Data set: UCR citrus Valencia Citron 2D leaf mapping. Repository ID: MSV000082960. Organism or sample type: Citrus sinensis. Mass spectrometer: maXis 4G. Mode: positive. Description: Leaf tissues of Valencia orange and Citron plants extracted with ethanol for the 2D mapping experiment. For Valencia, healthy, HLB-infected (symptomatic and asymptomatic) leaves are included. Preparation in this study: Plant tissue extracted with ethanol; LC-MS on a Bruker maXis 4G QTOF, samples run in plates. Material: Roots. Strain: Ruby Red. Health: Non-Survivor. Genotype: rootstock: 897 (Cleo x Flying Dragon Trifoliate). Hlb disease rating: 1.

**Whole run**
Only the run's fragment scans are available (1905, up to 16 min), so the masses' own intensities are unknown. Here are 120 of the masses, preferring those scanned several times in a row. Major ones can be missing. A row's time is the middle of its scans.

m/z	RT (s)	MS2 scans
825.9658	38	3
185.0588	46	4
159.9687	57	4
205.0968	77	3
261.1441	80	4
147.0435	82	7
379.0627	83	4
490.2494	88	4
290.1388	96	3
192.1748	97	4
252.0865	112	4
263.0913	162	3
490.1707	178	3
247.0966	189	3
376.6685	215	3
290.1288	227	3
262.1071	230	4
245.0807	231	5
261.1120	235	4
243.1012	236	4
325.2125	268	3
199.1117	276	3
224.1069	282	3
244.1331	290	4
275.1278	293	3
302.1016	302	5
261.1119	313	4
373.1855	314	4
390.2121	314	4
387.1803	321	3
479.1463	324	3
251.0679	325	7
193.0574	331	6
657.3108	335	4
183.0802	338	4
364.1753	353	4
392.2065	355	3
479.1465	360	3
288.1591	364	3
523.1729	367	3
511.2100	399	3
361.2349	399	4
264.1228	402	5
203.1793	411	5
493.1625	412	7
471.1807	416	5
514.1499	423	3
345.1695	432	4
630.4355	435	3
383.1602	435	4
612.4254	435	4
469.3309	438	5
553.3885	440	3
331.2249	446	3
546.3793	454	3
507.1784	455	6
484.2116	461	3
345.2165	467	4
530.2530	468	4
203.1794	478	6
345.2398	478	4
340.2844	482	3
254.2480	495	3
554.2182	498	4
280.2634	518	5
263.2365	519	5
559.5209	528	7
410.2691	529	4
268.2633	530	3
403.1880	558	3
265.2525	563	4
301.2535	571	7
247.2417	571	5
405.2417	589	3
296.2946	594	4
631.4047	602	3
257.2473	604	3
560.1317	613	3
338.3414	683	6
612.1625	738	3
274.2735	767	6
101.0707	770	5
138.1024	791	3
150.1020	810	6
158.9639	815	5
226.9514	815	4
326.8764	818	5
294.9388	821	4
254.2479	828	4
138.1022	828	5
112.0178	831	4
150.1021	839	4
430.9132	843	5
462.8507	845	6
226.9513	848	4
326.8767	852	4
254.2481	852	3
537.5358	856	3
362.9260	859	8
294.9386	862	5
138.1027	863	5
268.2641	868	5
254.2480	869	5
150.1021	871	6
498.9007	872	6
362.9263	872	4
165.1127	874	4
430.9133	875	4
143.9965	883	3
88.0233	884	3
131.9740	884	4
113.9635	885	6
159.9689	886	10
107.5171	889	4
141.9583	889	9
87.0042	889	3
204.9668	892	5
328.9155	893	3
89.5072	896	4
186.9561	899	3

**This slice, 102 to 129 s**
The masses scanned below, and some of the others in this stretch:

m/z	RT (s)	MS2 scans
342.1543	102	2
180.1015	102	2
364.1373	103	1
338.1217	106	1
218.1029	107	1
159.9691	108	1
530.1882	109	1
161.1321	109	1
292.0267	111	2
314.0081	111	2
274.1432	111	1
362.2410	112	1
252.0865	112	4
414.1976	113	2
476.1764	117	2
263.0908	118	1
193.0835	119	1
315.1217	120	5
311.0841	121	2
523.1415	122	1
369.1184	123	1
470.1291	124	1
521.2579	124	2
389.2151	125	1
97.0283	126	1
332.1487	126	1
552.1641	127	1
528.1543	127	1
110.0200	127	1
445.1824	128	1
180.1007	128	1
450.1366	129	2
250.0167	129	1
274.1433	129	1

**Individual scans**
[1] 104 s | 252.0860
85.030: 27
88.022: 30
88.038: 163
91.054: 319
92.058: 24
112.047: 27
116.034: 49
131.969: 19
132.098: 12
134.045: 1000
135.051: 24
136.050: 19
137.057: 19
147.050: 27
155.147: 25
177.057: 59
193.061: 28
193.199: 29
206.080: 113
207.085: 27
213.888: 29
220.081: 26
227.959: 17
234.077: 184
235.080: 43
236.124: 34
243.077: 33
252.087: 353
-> [M+H]+ of C12H13NO5, probably Phenylacetylaspartic acid, O=C(O)CC(NC(=O)Cc1ccccc1)C(=O)O.
Fragment ions:
m/z 88.038 C3H6NO2+
m/z 91.054 C7H7+ benzyl/tropylium
m/z 116.034 C4H6NO3+
m/z 134.045 C4H8NO4+ from *NC(CC(=O)O)C(=O)O
m/z 206.080 C11H12NO3+
m/z 234.077 C12H12NO4+
m/z 252.087 C12H14NO5+ (precursor)
Chance of each structure for C12H13NO5 [M+H]+:
Phenylacetylaspartic acid, O=C(O)CC(NC(=O)Cc1ccccc1)C(=O)O (0.90)
none of these (0.10)

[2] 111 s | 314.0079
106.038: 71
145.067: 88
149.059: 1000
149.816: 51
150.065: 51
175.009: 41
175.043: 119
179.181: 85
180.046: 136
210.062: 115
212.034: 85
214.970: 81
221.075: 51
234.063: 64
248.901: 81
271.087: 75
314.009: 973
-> Best ion formula, uncertain: C8H10ClN5NaO3S+. Another ion of the same compound would help confirm this.

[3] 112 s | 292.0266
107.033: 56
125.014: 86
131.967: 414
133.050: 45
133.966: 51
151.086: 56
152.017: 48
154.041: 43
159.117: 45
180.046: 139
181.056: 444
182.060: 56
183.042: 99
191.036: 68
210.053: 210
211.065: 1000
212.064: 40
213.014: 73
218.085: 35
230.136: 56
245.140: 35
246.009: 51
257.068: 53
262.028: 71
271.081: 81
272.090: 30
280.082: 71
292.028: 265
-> [M+H]+ of C8H10ClN5O3S; a weak lead is Thiamethoxam, CN1COCN(Cc2cnc(Cl)s2)C1=N[N+](=O)[O-] or something close to it.
Fragment ions:
m/z 131.967 C4H3ClNS+
m/z 133.050 C6H5N4+
m/z 183.042 C7H8ClN4+
m/z 210.053 C8H9ClN5+
m/z 211.065 C8H11N4OS+
m/z 292.028 C8H11ClN5O3S+ (precursor)
Chance of each structure for C8H10ClN5O3S [M+H]+:
Thiamethoxam, CN1COCN(Cc2cnc(Cl)s2)C1=N[N+](=O)[O-] (0.45)
none of these (0.55)

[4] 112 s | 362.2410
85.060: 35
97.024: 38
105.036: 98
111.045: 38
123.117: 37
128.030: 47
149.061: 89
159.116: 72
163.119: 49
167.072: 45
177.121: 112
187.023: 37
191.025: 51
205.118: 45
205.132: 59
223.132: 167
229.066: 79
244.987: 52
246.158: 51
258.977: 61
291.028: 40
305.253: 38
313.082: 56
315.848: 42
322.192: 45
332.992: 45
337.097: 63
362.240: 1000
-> Fragments with one fitting formula: 159.116 C12H15+, 123.117 C9H15+. No formula scored well. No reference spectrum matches.

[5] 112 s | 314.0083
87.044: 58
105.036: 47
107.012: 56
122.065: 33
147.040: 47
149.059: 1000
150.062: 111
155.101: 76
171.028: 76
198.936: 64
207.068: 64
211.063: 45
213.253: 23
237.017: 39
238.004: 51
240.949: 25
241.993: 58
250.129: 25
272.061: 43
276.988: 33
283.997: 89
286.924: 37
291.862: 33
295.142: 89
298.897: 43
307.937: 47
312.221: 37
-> Appears at about the same time as scan 3, and together they fit one molecule, C8H10ClN5O3S, as [M+H]+ there and [M+Na]+ here. That would make the ion C8H10ClN5NaO3S+.

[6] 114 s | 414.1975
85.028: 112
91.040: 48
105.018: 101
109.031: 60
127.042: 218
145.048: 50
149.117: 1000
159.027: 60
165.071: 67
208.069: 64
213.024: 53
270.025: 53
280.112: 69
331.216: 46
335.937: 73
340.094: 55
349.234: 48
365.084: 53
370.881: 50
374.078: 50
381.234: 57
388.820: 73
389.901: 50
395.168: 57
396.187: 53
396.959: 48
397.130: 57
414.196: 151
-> Best ion formula, uncertain: C16H32NO11+. The call may need more than this one scan.
Fragment ions:
m/z 85.028 C4H5O2+
m/z 105.018 C3H5O4+
m/z 145.048 C6H9O4+
m/z 149.117 C7H17O3+
m/z 159.027 C6H7O5+
m/z 213.024 C5H9O9+
m/z 396.187 C16H30NO10+
m/z 414.196 C16H32NO11+ (precursor)

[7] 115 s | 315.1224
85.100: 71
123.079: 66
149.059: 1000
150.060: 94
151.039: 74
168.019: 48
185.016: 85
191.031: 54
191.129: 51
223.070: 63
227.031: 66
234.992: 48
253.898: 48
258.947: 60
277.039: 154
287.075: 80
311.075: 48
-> Likely formula C18H18O5 ([M+H]+, ion C18H19O5+). A better scan would help confirm this.
Fragment ions:
m/z 85.100 C6H13+
m/z 149.059 C9H9O2+
m/z 151.039 C8H7O3+
Chance of each structure for C18H18O5 [M+H]+:
Diethylene glycol dibenzoate, O=C(OCCOCCOC(=O)c1ccccc1)c1ccccc1 (0.22)
none of these (0.78)

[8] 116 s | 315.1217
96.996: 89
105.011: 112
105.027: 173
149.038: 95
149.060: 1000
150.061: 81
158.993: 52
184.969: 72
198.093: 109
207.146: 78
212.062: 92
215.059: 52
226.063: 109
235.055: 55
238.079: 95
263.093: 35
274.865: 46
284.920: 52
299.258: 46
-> Likely formula C18H18O5 ([M+H]+, ion C18H19O5+). A better scan would help confirm this.
Fragment ions:
m/z 149.060 C9H9O2+
Chance of each structure for C18H18O5 [M+H]+:
Diethylene glycol dibenzoate, O=C(OCCOCCOC(=O)c1ccccc1)c1ccccc1 (0.22)
none of these (0.78)

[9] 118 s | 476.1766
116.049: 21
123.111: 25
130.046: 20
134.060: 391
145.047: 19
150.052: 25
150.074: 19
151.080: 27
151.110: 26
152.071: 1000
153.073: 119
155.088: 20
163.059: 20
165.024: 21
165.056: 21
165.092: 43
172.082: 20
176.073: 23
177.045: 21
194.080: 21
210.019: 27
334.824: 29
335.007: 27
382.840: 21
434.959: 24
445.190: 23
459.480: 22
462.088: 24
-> Composition C20H30NO12+; not identified further.
Fragment ions:
m/z 134.060 C8H8NO+
m/z 152.071 C8H10NO2+
m/z 165.092 C10H13O2+

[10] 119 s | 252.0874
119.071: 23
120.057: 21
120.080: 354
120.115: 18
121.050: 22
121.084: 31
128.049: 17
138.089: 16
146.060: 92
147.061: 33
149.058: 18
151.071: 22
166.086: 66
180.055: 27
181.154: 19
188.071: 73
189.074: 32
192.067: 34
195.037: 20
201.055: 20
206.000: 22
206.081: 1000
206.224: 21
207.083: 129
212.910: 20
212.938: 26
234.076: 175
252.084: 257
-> [M+H]+ of C12H13NO5, probably n-carboxyacetyl-d-phenylalanine, O=C(O)CC(=O)NC(Cc1ccccc1)C(=O)O.
Fragment ions:
m/z 120.080 C8H10N+ phenylalanine immonium
m/z 146.060 C9H8NO+
m/z 166.086 C9H12NO2+ from *NC(Cc1ccccc1)C(=O)O
m/z 188.071 C11H10NO2+
m/z 206.081 C11H12NO3+
m/z 234.076 C12H12NO4+
m/z 252.084 C12H14NO5+ (precursor)
Chance of each structure for C12H13NO5 [M+H]+:
n-carboxyacetyl-d-phenylalanine, O=C(O)CC(=O)NC(Cc1ccccc1)C(=O)O (0.72)
none of these (0.28)

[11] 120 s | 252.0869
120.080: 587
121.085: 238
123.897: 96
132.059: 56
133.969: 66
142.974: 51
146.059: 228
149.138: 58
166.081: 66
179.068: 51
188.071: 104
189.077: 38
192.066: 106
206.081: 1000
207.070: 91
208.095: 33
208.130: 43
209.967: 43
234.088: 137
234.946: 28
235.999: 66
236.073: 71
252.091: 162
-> Likely formula C12H13NO5 ([M+H]+, ion C12H14NO5+).
Fragment ions:
m/z 120.080 C8H10N+
m/z 146.059 C9H8NO+
m/z 179.068 C10H11O3+
m/z 188.071 C11H10NO2+
m/z 192.066 C10H10NO3+
m/z 206.081 C11H12NO3+
Chance of each structure for C12H13NO5 [M+H]+:
n-carboxyacetyl-d-phenylalanine, O=C(O)CC(=O)NC(Cc1ccccc1)C(=O)O (0.26)
2-[(2-methoxy-2-oxoacetyl)amino]-3-phenylpropanoic acid, COC(=O)C(=O)NC(Cc1ccccc1)C(=O)O (in silico) (0.06)
none of these (0.68)

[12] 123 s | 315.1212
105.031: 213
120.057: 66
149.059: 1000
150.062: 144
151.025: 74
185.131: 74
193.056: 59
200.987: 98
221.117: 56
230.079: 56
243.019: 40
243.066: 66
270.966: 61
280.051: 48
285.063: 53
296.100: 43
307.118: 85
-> [M+H]+ of C18H18O5; best candidate, uncertain: Diethylene glycol dibenzoate, O=C(OCCOCCOC(=O)c1ccccc1)c1ccccc1. A better scan would help confirm this.
Fragment ions:
m/z 149.059 C9H9O2+
m/z 185.131 C14H17+
m/z 243.066 C14H11O4+
Chance of each structure for C18H18O5 [M+H]+:
Diethylene glycol dibenzoate, O=C(OCCOCCOC(=O)c1ccccc1)c1ccccc1 (0.69)
none of these (0.31)

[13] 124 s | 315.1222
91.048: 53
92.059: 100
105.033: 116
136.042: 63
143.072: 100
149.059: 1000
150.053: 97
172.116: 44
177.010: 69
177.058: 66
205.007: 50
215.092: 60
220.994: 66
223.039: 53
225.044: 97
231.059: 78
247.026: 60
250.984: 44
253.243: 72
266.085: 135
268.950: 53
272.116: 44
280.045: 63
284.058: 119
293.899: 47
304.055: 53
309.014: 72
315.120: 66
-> [M+H]+ of C18H18O5; a weak lead is Diethylene glycol dibenzoate, O=C(OCCOCCOC(=O)c1ccccc1)c1ccccc1 or something close to it.
Fragment ions:
m/z 105.033 C7H5O+
m/z 149.059 C9H9O2+
m/z 215.092 C10H15O5+
m/z 315.120 C18H19O5+ (precursor)
Chance of each structure for C18H18O5 [M+H]+:
Diethylene glycol dibenzoate, O=C(OCCOCCOC(=O)c1ccccc1)c1ccccc1 (0.43)
none of these (0.57)

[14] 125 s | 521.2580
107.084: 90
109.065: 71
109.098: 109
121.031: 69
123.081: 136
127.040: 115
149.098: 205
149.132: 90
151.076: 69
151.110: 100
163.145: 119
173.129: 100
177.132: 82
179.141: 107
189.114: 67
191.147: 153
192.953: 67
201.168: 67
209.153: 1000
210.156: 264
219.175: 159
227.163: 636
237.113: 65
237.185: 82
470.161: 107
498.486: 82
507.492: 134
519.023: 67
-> Likely formula C24H40O12 ([M+H]+, ion C24H41O12+). Likely class: Fatty Acyls.
Fragment ions:
m/z 109.065 C7H9O+
m/z 123.081 C8H11O+
m/z 127.040 C6H7O3+
m/z 149.132 C11H17+
m/z 151.076 C9H11O2+
m/z 179.141 C12H19O+
m/z 209.153 C13H21O2+
m/z 219.175 C15H23O+
m/z 227.163 C13H23O3+
m/z 237.113 C13H17O4+
m/z 237.185 C15H25O2+
Chance of each structure for C24H40O12 [M+H]+:
CC1=CC(=O)CC(C)(C)C1(O)CCC(C)OC1OC(COC2OC(CO)C(O)C2O)C(O)C(O)C1O (0.38)
CC(C=CC1(O)C(C)CC(=O)CC1(C)C)OC1OC(COC2OCC(O)C(O)C2O)C(O)C(O)C1O (0.09)
7,8-Dihydrovomifoliol 9-[apiosyl-(1->6)-glucoside], CC1=CC(=O)CC(C)(C)C1(O)CCC(C)OC1OC(COC2OCC(O)(CO)C2O)C(O)C(O)C1O (0.04)
none of these (0.49)

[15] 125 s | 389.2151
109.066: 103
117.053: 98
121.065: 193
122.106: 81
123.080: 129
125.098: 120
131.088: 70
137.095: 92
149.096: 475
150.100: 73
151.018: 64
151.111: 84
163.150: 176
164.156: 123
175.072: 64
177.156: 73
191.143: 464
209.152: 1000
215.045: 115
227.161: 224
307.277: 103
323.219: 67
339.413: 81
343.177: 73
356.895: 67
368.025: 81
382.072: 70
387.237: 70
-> Likely formula C19H32O8 ([M+H]+, ion C19H33O8+).
Fragment ions:
m/z 109.066 C7H9O+
m/z 117.053 C5H9O3+
m/z 121.065 C8H9O+
m/z 123.080 C8H11O+
m/z 137.095 C9H13O+
m/z 149.096 C10H13O+
m/z 151.111 C10H15O+
m/z 191.143 C13H19O+
m/z 209.152 C13H21O2+
m/z 343.177 C17H27O7+
Chance of each structure for C19H32O8 [M+H]+:
icariside B5, CC1=CC(=O)CC(C)(C)C1(O)CCC(C)OC1OC(CO)C(O)C(O)C1O (0.15)
9,13-Dihydroxy-4-megastigmen-3-one 9-glucoside, CC(CCC1C(CO)=CC(=O)CC1(C)C)OC1OC(CO)C(O)C(O)C1O (0.12)
Ascleposide E, CC(=O)CCC1C2(C)COC1(C)CC(OC1OC(CO)C(O)C(O)C1O)C2 (0.04)
none of these (0.69)

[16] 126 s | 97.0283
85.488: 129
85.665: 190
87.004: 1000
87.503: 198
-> Best ion formula, uncertain: C5H5O2+. Possibly formed in the source. Much of the strong signal is not assigned to this ion.

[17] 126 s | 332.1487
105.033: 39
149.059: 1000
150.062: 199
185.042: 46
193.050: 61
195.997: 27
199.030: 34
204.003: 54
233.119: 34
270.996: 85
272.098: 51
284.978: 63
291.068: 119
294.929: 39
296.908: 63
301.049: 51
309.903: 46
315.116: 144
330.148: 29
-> Likely formula C18H18O5 ([M+NH4]+, ion C18H22NO5+).
Fragment ions:
m/z 149.059 C9H9O2+
m/z 193.050 C10H9O4+
Chance of each structure for C18H18O5 [M+NH4]+:
Diethylene glycol dibenzoate, O=C(OCCOCCOC(=O)c1ccccc1)c1ccccc1 (0.19)
none of these (0.81)

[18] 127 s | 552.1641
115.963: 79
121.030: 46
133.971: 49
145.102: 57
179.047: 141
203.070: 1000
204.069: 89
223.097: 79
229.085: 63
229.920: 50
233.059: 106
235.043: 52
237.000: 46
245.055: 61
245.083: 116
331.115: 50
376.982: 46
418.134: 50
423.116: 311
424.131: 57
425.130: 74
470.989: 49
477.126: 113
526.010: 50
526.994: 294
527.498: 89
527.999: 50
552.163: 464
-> Likely formula C24H29N3O10S ([M+H]+, ion C24H30N3O10S+). A better scan would help confirm this.
Fragment ions:
m/z 145.102 C11H13+
m/z 179.047 C5H11N2O3S+
m/z 203.070 C12H11O3+
m/z 204.069 C8H14NO3S+
m/z 223.097 C12H15O4+
m/z 245.055 C12H9N2O4+
m/z 245.083 C11H17O4S+
m/z 418.134 C21H24NO6S+
m/z 423.116 C22H19N2O7+
m/z 552.163 C24H30N3O10S+ (precursor)
Chance of each structure for C24H29N3O10S [M+H]+:
CC1(C)Oc2ccc3ccc(=O)oc3c2C(SCC(NC(=O)CCC(N)C(=O)O)C(=O)NCC(=O)O)C1O (in silico) (0.13)
none of these (0.87)

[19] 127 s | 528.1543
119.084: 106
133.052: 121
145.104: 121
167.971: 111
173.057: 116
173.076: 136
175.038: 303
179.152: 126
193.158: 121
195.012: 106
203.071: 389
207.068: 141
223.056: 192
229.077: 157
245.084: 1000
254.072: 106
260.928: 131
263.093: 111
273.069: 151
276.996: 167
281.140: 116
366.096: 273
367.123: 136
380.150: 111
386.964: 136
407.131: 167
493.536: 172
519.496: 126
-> Likely formula C23H29NO11S ([M+H]+, ion C23H30NO11S+). A better scan would help confirm this.
Fragment ions:
m/z 145.104 C8H17S+
m/z 175.038 C10H7O3+
m/z 193.158 C13H21O+
m/z 203.071 C12H11O3+
m/z 207.068 C8H15O4S+
m/z 366.096 C20H16NO6+
m/z 407.131 C20H23O9+
Chance of each structure for C23H29NO11S [M+H]+:
CC1(C)Oc2ccc3ccc(=O)oc3c2C(SCC(N)C(=O)O)C1OC1OC(CO)C(O)C(O)C1O (in silico) (0.14)
none of these (0.86)

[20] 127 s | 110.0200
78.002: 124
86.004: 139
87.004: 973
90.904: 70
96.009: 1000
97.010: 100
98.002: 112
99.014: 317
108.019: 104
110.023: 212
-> Reads as inorganic or metal-containing ion. A better scan would help confirm this.

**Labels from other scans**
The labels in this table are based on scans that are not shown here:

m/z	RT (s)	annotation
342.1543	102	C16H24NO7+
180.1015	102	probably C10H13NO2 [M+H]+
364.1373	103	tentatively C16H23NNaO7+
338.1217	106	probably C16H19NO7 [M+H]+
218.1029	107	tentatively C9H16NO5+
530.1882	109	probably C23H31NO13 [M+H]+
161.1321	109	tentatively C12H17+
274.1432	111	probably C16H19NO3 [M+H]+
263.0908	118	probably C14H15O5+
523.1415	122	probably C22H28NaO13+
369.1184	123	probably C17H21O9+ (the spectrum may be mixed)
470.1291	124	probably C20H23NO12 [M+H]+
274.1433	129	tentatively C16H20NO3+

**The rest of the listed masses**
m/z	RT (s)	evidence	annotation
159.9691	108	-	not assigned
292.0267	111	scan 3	tentatively Thiamethoxam or an isomer, C8H10ClN5O3S [M+H]+
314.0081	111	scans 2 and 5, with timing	probably [M+Na]+ of the molecule that gives 292.0267 (tentatively Thiamethoxam or an isomer)
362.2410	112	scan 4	not assigned
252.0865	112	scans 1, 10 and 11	likely Phenylacetylaspartic acid, C12H13NO5 [M+H]+
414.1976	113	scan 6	tentatively C16H32NO11+
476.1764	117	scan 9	C20H30NO12+
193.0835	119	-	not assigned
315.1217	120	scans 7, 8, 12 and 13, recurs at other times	tentatively Diethylene glycol dibenzoate, C18H18O5 [M+H]+, usually a lab contaminant (perhaps background, or a peak's tail)
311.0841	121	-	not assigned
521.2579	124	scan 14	probably C24H40O12 [M+H]+
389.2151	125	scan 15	probably C19H32O8 [M+H]+
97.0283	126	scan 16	tentatively C5H5O2+ (the spectrum may be mixed)
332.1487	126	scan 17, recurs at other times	probably C18H18O5 [M+NH4]+ (perhaps background, or a peak's tail)
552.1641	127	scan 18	probably C24H29N3O10S [M+H]+
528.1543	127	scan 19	probably C23H29NO11S [M+H]+
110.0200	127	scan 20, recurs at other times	probably an inorganic or metal-containing ion (perhaps background, or a peak's tail)
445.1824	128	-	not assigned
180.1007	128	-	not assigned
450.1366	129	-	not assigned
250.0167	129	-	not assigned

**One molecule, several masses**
- At 111 s, 2 masses probably come from one molecule, tentatively Thiamethoxam or an isomer (C8H10ClN5O3S): 292.0267 [M+H]+ and 314.0081 [M+Na]+.